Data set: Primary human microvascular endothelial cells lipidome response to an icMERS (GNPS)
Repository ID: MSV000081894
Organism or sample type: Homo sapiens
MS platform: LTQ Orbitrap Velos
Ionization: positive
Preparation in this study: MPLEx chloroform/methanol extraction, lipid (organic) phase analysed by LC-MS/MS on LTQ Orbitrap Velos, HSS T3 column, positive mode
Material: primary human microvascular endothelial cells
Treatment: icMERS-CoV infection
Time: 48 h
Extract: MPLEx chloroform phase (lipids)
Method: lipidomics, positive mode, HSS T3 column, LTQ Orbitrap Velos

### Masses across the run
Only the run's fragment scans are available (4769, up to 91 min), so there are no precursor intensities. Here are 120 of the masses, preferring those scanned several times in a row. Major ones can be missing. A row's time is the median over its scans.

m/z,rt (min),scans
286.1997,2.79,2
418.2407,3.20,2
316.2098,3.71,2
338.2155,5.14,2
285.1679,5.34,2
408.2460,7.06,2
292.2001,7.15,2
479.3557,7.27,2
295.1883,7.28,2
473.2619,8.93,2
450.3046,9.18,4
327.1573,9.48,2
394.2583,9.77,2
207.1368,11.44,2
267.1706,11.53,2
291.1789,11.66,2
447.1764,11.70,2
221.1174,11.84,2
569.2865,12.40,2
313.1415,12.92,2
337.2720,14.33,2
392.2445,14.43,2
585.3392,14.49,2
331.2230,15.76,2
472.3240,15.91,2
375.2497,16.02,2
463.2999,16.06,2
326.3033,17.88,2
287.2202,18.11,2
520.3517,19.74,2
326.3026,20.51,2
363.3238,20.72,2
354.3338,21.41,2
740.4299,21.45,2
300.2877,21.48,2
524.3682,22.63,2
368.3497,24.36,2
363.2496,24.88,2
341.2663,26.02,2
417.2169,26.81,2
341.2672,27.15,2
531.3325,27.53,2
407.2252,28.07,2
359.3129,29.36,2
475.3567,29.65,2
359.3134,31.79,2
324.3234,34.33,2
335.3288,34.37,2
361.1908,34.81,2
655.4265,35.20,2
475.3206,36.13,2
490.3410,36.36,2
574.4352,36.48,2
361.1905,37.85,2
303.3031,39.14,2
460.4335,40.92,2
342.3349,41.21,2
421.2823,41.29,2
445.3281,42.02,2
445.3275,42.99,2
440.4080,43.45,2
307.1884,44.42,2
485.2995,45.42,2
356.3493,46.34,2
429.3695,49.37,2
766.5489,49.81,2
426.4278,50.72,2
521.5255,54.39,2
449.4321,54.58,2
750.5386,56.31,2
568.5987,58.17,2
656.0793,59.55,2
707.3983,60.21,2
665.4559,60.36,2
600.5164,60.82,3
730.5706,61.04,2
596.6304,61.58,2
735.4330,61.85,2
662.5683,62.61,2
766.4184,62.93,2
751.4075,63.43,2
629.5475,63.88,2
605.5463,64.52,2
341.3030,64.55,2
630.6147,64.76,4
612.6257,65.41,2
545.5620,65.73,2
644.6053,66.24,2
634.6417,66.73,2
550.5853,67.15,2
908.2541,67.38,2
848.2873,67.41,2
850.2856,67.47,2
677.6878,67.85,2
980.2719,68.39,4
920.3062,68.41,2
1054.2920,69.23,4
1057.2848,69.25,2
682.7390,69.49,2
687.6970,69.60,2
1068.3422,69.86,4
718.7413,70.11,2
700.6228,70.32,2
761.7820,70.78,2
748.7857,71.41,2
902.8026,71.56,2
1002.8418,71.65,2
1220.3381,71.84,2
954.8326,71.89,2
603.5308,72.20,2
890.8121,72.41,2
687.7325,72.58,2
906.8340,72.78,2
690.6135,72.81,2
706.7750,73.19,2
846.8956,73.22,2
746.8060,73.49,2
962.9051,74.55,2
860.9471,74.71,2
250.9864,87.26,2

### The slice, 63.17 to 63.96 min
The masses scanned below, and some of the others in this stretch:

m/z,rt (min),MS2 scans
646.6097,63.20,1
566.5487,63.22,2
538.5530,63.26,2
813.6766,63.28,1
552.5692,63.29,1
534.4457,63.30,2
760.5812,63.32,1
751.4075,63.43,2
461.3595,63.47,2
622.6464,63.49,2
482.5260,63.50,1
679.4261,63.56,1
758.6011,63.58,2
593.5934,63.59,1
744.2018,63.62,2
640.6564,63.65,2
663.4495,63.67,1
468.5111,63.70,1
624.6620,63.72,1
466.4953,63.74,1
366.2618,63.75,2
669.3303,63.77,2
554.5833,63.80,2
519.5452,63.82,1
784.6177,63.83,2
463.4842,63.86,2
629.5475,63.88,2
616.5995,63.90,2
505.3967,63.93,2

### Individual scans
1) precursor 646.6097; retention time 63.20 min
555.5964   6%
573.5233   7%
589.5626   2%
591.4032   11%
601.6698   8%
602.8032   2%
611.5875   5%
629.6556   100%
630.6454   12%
Likely inorganic or metal-containing ion.

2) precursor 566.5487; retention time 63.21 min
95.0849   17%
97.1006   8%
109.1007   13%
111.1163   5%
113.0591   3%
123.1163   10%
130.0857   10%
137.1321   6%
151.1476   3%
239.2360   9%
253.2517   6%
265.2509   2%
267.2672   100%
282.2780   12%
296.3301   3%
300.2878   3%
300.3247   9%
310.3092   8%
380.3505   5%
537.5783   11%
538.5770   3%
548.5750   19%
Best ion formula, uncertain: C36H72NO3+.
Peak assignments: 95.0849 C7H11+; 97.1006 C7H13+; 109.1007 C8H13+; 111.1163 C8H15+; 123.1163 C9H15+; 137.1321 C10H17+; 239.2360 C16H31O+; 253.2517 C17H33O+; 267.2672 C18H35O+; 282.2780 C18H36NO+; 300.3247 C19H42NO+; 310.3092 C20H40NO+; 380.3505 C24H46NO2+

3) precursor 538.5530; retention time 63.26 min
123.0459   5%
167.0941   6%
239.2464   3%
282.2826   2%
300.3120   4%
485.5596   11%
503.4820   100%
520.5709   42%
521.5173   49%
The ion is C35H72NO2+. A better scan would help confirm this. Some main peaks are unassigned, so the spectrum may be mixed.

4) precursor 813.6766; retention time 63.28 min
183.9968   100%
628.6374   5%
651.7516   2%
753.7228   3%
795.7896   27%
Best ion formula, uncertain: C47H94N2O6P+. Some main peaks are unassigned, so the spectrum may be mixed.

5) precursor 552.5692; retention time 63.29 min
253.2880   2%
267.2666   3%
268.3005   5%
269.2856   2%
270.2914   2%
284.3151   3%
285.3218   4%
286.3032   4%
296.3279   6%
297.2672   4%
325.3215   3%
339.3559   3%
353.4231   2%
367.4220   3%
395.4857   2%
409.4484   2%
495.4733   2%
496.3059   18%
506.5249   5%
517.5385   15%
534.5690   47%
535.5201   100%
Best ion formula, uncertain: C36H74NO2+. A better scan would help confirm this.

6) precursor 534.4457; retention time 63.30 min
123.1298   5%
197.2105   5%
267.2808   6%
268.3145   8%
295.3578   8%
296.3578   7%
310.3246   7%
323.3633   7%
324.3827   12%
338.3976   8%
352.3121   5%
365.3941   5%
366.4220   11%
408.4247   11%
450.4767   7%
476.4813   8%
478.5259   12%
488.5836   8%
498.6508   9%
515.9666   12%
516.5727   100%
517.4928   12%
The ion is C33H60NO4+. A better scan would help confirm this.

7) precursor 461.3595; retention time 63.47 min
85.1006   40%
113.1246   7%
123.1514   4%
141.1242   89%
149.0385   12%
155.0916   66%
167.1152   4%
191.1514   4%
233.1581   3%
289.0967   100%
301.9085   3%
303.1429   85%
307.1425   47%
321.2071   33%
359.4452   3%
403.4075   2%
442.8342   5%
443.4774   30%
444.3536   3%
The ion is C29H49O4+. A better scan would help confirm this. Some main peaks are unassigned, so the spectrum may be mixed.

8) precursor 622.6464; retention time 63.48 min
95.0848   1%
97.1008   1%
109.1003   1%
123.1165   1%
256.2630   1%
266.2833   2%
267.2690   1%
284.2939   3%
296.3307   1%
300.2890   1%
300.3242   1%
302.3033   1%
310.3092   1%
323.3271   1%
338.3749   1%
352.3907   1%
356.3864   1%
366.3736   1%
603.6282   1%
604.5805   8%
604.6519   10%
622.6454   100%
Best ion formula, uncertain: C41H84NO2+. A better scan would help confirm this.

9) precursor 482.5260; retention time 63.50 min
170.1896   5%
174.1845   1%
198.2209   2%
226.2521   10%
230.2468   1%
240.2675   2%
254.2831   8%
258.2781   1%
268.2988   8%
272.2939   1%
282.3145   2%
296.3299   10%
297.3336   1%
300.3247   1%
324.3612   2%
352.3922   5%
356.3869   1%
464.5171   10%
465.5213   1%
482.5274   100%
C32H68NO+; most likely C32H67NO as [M+H]+. No structure assigned.
Peak assignments: 170.1896 C11H24N+; 174.1845 C10H24NO+; 198.2209 C13H28N+; 226.2521 C15H32N+; 230.2468 C14H32NO+; 240.2675 C16H34N+; 254.2831 C17H36N+; 258.2781 C16H36NO+; 268.2988 C18H38N+; 272.2939 C17H38NO+; 282.3145 C19H40N+; 296.3299 C20H42N+; 300.3247 C19H42NO+; 324.3612 C22H46N+; 352.3922 C24H50N+; 356.3869 C23H50NO+; 464.5171 C32H66N+ (H2O lost); 482.5274 C32H68NO+ precursor
Chance of each structure for C32H67NO [M+H]+: CCCCCCCCCCCCCCCCCC[NH+]([O-])CCCCCCCCCCCCCC (in silico) 0.07; N,N-dihexadecylhydroxylamine, CCCCCCCCCCCCCCCCN(O)CCCCCCCCCCCCCCCC 0.06; not listed 0.87

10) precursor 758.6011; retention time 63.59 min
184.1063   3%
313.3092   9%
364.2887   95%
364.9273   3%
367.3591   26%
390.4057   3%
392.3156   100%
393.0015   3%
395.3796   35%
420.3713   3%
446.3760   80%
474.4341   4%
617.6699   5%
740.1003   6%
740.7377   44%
Tentatively the lipid PE 38:0 (C43H86NO8P, [M+H-H2O]+).
Peak assignments: 313.3092 C20H41O2+; 392.3156 C24H42NO3+

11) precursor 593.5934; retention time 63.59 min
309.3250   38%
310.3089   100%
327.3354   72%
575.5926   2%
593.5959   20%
[M+H]+ of C38H76N2O2; probably CCCCCCCCCCCCCCCCCC(=O)NCCNC(=O)CCCCCCCCCCCCCCCCC or a near isomer. Class: Fatty Acyls.
Peak assignments: 309.3250 C20H41N2+; 310.3089 C20H40NO+; 327.3354 C20H43N2O+; 593.5959 C38H77N2O2+ precursor

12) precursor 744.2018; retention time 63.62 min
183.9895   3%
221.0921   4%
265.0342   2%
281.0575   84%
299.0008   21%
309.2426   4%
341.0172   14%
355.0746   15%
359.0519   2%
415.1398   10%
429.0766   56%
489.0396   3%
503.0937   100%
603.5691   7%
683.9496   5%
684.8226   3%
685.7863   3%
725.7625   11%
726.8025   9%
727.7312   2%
Likely siloxane background ion. A better scan would help confirm this.

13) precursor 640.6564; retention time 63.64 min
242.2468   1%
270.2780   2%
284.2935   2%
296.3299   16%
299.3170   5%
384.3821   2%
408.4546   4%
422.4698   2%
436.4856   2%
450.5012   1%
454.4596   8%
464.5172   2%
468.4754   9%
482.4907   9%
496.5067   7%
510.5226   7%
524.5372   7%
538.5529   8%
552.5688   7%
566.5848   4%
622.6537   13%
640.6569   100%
Best ion formula, uncertain: C41H86NO3+. Another ion of the same compound would help confirm this.
Peak assignments: 242.2468 C15H32NO+; 270.2780 C17H36NO+; 284.2935 C18H38NO+; 296.3299 C20H42N+; 384.3821 C24H50NO2+; 408.4546 C28H58N+; 422.4698 C29H60N+; 436.4856 C30H62N+; 450.5012 C31H64N+; 454.4596 C29H60NO2+; 464.5172 C32H66N+; 468.4754 C30H62NO2+; 482.4907 C31H64NO2+; 496.5067 C32H66NO2+; 510.5226 C33H68NO2+; 524.5372 C34H70NO2+; 538.5529 C35H72NO2+; 552.5688 C36H74NO2+ (C5H12O lost); 566.5848 C37H76NO2+ (C4H10O lost); 640.6569 C41H86NO3+ precursor

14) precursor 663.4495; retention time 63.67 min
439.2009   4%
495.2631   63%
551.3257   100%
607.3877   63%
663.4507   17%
[M+H]+ of C42H63O4P; probably Tris(2,4-di-tert-butylphenyl)phosphate, CC(C)(C)c1ccc(OP(=O)(Oc2ccc(C(C)(C)C)cc2C(C)(C)C)Oc2ccc(C(C)(C)C)cc2C(C)(C)C)c(C(C)(C)C)c1 or a near isomer. Class: Organic phosphoric acids and derivatives.
Peak assignments: 495.2631 C30H40O4P+; 551.3257 C34H48O4P+; 607.3877 C38H56O4P+ (C4H8 lost); 663.4507 C42H64O4P+ precursor
Chance of each structure for C42H63O4P [M+H]+: Tris(2,4-di-tert-butylphenyl)phosphate, CC(C)(C)c1ccc(OP(=O)(Oc2ccc(C(C)(C)C)cc2C(C)(C)C)Oc2ccc(C(C)(C)C)cc2C(C)(C)C)c(C(C)(C)C)c1 0.40; tris(3,5-ditert-butylphenyl) phosphate, CC(C)(C)c1cc(OP(=O)(Oc2cc(C(C)(C)C)cc(C(C)(C)C)c2)Oc2cc(C(C)(C)C)cc(C(C)(C)C)c2)cc(C(C)(C)C)c1 0.04; not listed 0.56

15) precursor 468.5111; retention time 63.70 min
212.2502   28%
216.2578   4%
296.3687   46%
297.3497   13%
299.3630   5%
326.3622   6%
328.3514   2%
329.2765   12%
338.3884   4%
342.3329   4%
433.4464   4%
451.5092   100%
Best ion formula, uncertain: C31H66NO+.
Peak assignments: 297.3497 C21H45+

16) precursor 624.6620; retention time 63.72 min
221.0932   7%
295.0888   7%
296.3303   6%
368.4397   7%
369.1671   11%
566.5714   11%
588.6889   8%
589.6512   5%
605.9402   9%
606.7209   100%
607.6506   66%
The ion is C41H86NO2+. A better scan would help confirm this.

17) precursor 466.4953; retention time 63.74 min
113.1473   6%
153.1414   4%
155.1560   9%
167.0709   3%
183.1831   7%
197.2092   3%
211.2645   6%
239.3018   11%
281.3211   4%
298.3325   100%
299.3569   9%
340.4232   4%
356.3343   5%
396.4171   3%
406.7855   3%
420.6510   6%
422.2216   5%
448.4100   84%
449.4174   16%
The ion is C31H64NO+. A better scan would help confirm this.

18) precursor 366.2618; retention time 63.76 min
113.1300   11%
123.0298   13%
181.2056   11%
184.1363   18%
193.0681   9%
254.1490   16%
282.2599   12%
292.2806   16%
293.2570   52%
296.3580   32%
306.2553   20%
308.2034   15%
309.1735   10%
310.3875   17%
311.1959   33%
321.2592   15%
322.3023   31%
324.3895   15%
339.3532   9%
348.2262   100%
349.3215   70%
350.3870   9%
Best ion formula, uncertain: C21H36NO4+.

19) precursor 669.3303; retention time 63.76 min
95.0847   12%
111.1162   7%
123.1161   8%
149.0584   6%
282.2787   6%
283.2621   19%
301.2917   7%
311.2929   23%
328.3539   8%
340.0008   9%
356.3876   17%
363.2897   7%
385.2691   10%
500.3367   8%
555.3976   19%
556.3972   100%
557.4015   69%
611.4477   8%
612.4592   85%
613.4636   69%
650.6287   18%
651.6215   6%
Low-mass fragments fit 123.1161 C9H15+, 111.1162 C8H15+, 95.0847 C7H11+. No confident formula. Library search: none.

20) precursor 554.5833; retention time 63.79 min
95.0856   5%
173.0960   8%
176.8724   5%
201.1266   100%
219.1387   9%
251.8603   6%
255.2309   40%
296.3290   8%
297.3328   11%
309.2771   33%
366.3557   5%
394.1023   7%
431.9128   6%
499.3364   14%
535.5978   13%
Best ion formula, uncertain: C36H76NO2+. A better scan would help confirm this.

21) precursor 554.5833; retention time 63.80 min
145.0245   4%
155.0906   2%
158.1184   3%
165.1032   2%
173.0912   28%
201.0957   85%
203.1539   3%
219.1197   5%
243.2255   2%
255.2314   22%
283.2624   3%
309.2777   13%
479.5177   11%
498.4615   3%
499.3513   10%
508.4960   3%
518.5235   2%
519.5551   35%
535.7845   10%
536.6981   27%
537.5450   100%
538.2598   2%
Best ion formula, uncertain: C36H76NO2+.

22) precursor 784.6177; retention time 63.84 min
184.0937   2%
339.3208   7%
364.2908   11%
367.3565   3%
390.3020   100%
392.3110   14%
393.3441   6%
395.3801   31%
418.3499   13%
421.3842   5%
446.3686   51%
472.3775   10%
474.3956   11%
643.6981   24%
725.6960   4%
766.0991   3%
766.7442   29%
Tentatively the lipid PE 40:1 (C45H88NO8P, [M+H-H2O]+).

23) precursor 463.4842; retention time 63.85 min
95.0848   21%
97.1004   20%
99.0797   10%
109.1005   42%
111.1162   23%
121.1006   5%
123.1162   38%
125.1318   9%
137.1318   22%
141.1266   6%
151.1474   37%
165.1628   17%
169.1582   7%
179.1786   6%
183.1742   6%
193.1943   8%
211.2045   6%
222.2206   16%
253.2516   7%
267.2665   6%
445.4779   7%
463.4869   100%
Best ion formula, uncertain: C32H63O+.
Peak assignments: 95.0848 C7H11+; 97.1004 C7H13+; 99.0797 C6H11O+; 109.1005 C8H13+; 111.1162 C8H15+; 121.1006 C9H13+; 123.1162 C9H15+; 125.1318 C9H17+; 137.1318 C10H17+; 141.1266 C9H17O+; 151.1474 C11H19+; 165.1628 C12H21+; 169.1582 C11H21O+; 179.1786 C13H23+; 183.1742 C12H23O+; 193.1943 C14H25+; 211.2045 C14H27O+; 253.2516 C17H33O+; 267.2665 C18H35O+; 463.4869 C32H63O+ precursor
Chance of each structure for C32H62O [M+H]+: dotriacont-23-en-2-one, CCCCCCCCC=CCCCCCCCCCCCCCCCCCCCCC(C)=O 0.11; not listed 0.89

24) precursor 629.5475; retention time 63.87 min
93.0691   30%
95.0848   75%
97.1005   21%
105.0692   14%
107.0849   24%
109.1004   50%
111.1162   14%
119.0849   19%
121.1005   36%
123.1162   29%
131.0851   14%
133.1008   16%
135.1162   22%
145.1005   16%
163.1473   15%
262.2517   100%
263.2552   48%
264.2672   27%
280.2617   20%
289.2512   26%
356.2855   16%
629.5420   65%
Low-mass fragments fit 163.1473 C12H19+, 145.1005 C11H13+, 135.1162 C10H15+, 133.1008 C10H13+, 131.0851 C10H11+, 123.1162 C9H15+, 121.1005 C9H13+, 119.0849 C9H11+, 111.1162 C8H15+, 109.1004 C8H13+, 107.0849 C8H11+, 105.0692 C8H9+, 97.1005 C7H13+, 95.0848 C7H11+, 93.0691 C7H9+. No confident formula. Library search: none.

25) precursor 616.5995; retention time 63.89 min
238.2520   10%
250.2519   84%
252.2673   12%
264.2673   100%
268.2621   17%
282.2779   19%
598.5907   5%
Cer 41:2;O2, C41H79NO3, [M+H-H2O]+; ceramide by its class-specific fragments. Only the total of carbons and double bonds is known.
Peak assignments: 238.2520 C16H32N+; 250.2519 C17H32N+; 252.2673 C17H34N+; 264.2673 C18H34N+; 268.2621 C17H34NO+; 282.2779 C18H36NO+; 598.5907 C41H76NO+ (H2O lost)

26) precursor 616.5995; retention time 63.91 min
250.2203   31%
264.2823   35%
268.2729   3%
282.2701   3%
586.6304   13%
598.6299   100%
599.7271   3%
The ion is C41H78NO2+. A better scan would help confirm this. Some main peaks are unassigned, so the spectrum may be mixed.

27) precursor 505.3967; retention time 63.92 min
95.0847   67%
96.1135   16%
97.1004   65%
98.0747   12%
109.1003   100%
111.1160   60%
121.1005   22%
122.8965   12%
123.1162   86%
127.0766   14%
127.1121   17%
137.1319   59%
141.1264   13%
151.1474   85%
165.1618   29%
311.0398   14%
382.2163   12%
Low-mass fragments fit 151.1474 C11H19+, 141.1264 C9H17O+, 137.1319 C10H17+, 123.1162 C9H15+, 121.1005 C9H13+, 111.1160 C8H15+, 109.1003 C8H13+, 97.1004 C7H13+, 95.0847 C7H11+. No confident formula. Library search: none.

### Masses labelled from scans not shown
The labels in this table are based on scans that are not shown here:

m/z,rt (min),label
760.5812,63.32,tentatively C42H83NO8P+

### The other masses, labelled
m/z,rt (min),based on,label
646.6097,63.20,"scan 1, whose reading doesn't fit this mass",unlabelled
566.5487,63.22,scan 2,tentatively C36H72NO3+
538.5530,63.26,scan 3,probably C35H72NO2+ (the spectrum may be mixed)
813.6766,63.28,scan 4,tentatively C47H94N2O6P+ (the spectrum may be mixed)
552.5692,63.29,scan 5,tentatively C36H74NO2+
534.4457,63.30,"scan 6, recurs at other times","probably C33H60NO4+ (perhaps background, or a peak's tail)"
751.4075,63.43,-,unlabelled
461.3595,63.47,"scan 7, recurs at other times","probably C29H49O4+ (the spectrum may be mixed) (perhaps background, or a peak's tail)"
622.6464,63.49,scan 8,tentatively C41H84NO2+
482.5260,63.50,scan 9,probably C32H67NO [M+H]+
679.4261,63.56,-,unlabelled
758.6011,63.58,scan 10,"tentatively PE 38:0, C43H86NO8P [M+H-H2O]+"
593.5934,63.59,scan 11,"likely CCCCCCCCCCCCCCCCCC(=O)NCCNC(=O)CCCCCCCCCCCCCCCCC or an isomer, C38H76N2O2 [M+H]+, usually a lab contaminant"
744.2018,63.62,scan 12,probably a siloxane background ion
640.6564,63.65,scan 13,tentatively C41H86NO3+
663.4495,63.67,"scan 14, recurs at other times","likely Tris(2,4-di-tert-butylphenyl)phosphate or an isomer, C42H63O4P [M+H]+, usually a lab contaminant (perhaps background, or a peak's tail)"
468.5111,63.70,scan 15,tentatively C31H66NO+
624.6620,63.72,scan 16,probably C41H86NO2+
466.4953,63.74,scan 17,probably C31H64NO+
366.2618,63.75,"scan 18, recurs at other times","tentatively C21H36NO4+ (perhaps background, or a peak's tail)"
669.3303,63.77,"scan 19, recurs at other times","unlabelled (perhaps background, or a peak's tail)"
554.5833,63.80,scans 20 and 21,tentatively C36H76NO2+
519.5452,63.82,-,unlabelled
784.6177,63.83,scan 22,"tentatively PE 40:1, C45H88NO8P [M+H-H2O]+"
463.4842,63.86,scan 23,tentatively C32H63O+
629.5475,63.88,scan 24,unlabelled
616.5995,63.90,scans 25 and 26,"Cer 41:2;O2, C41H79NO3 [M+H-H2O]+"
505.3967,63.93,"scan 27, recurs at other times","unlabelled (perhaps background, or a peak's tail)"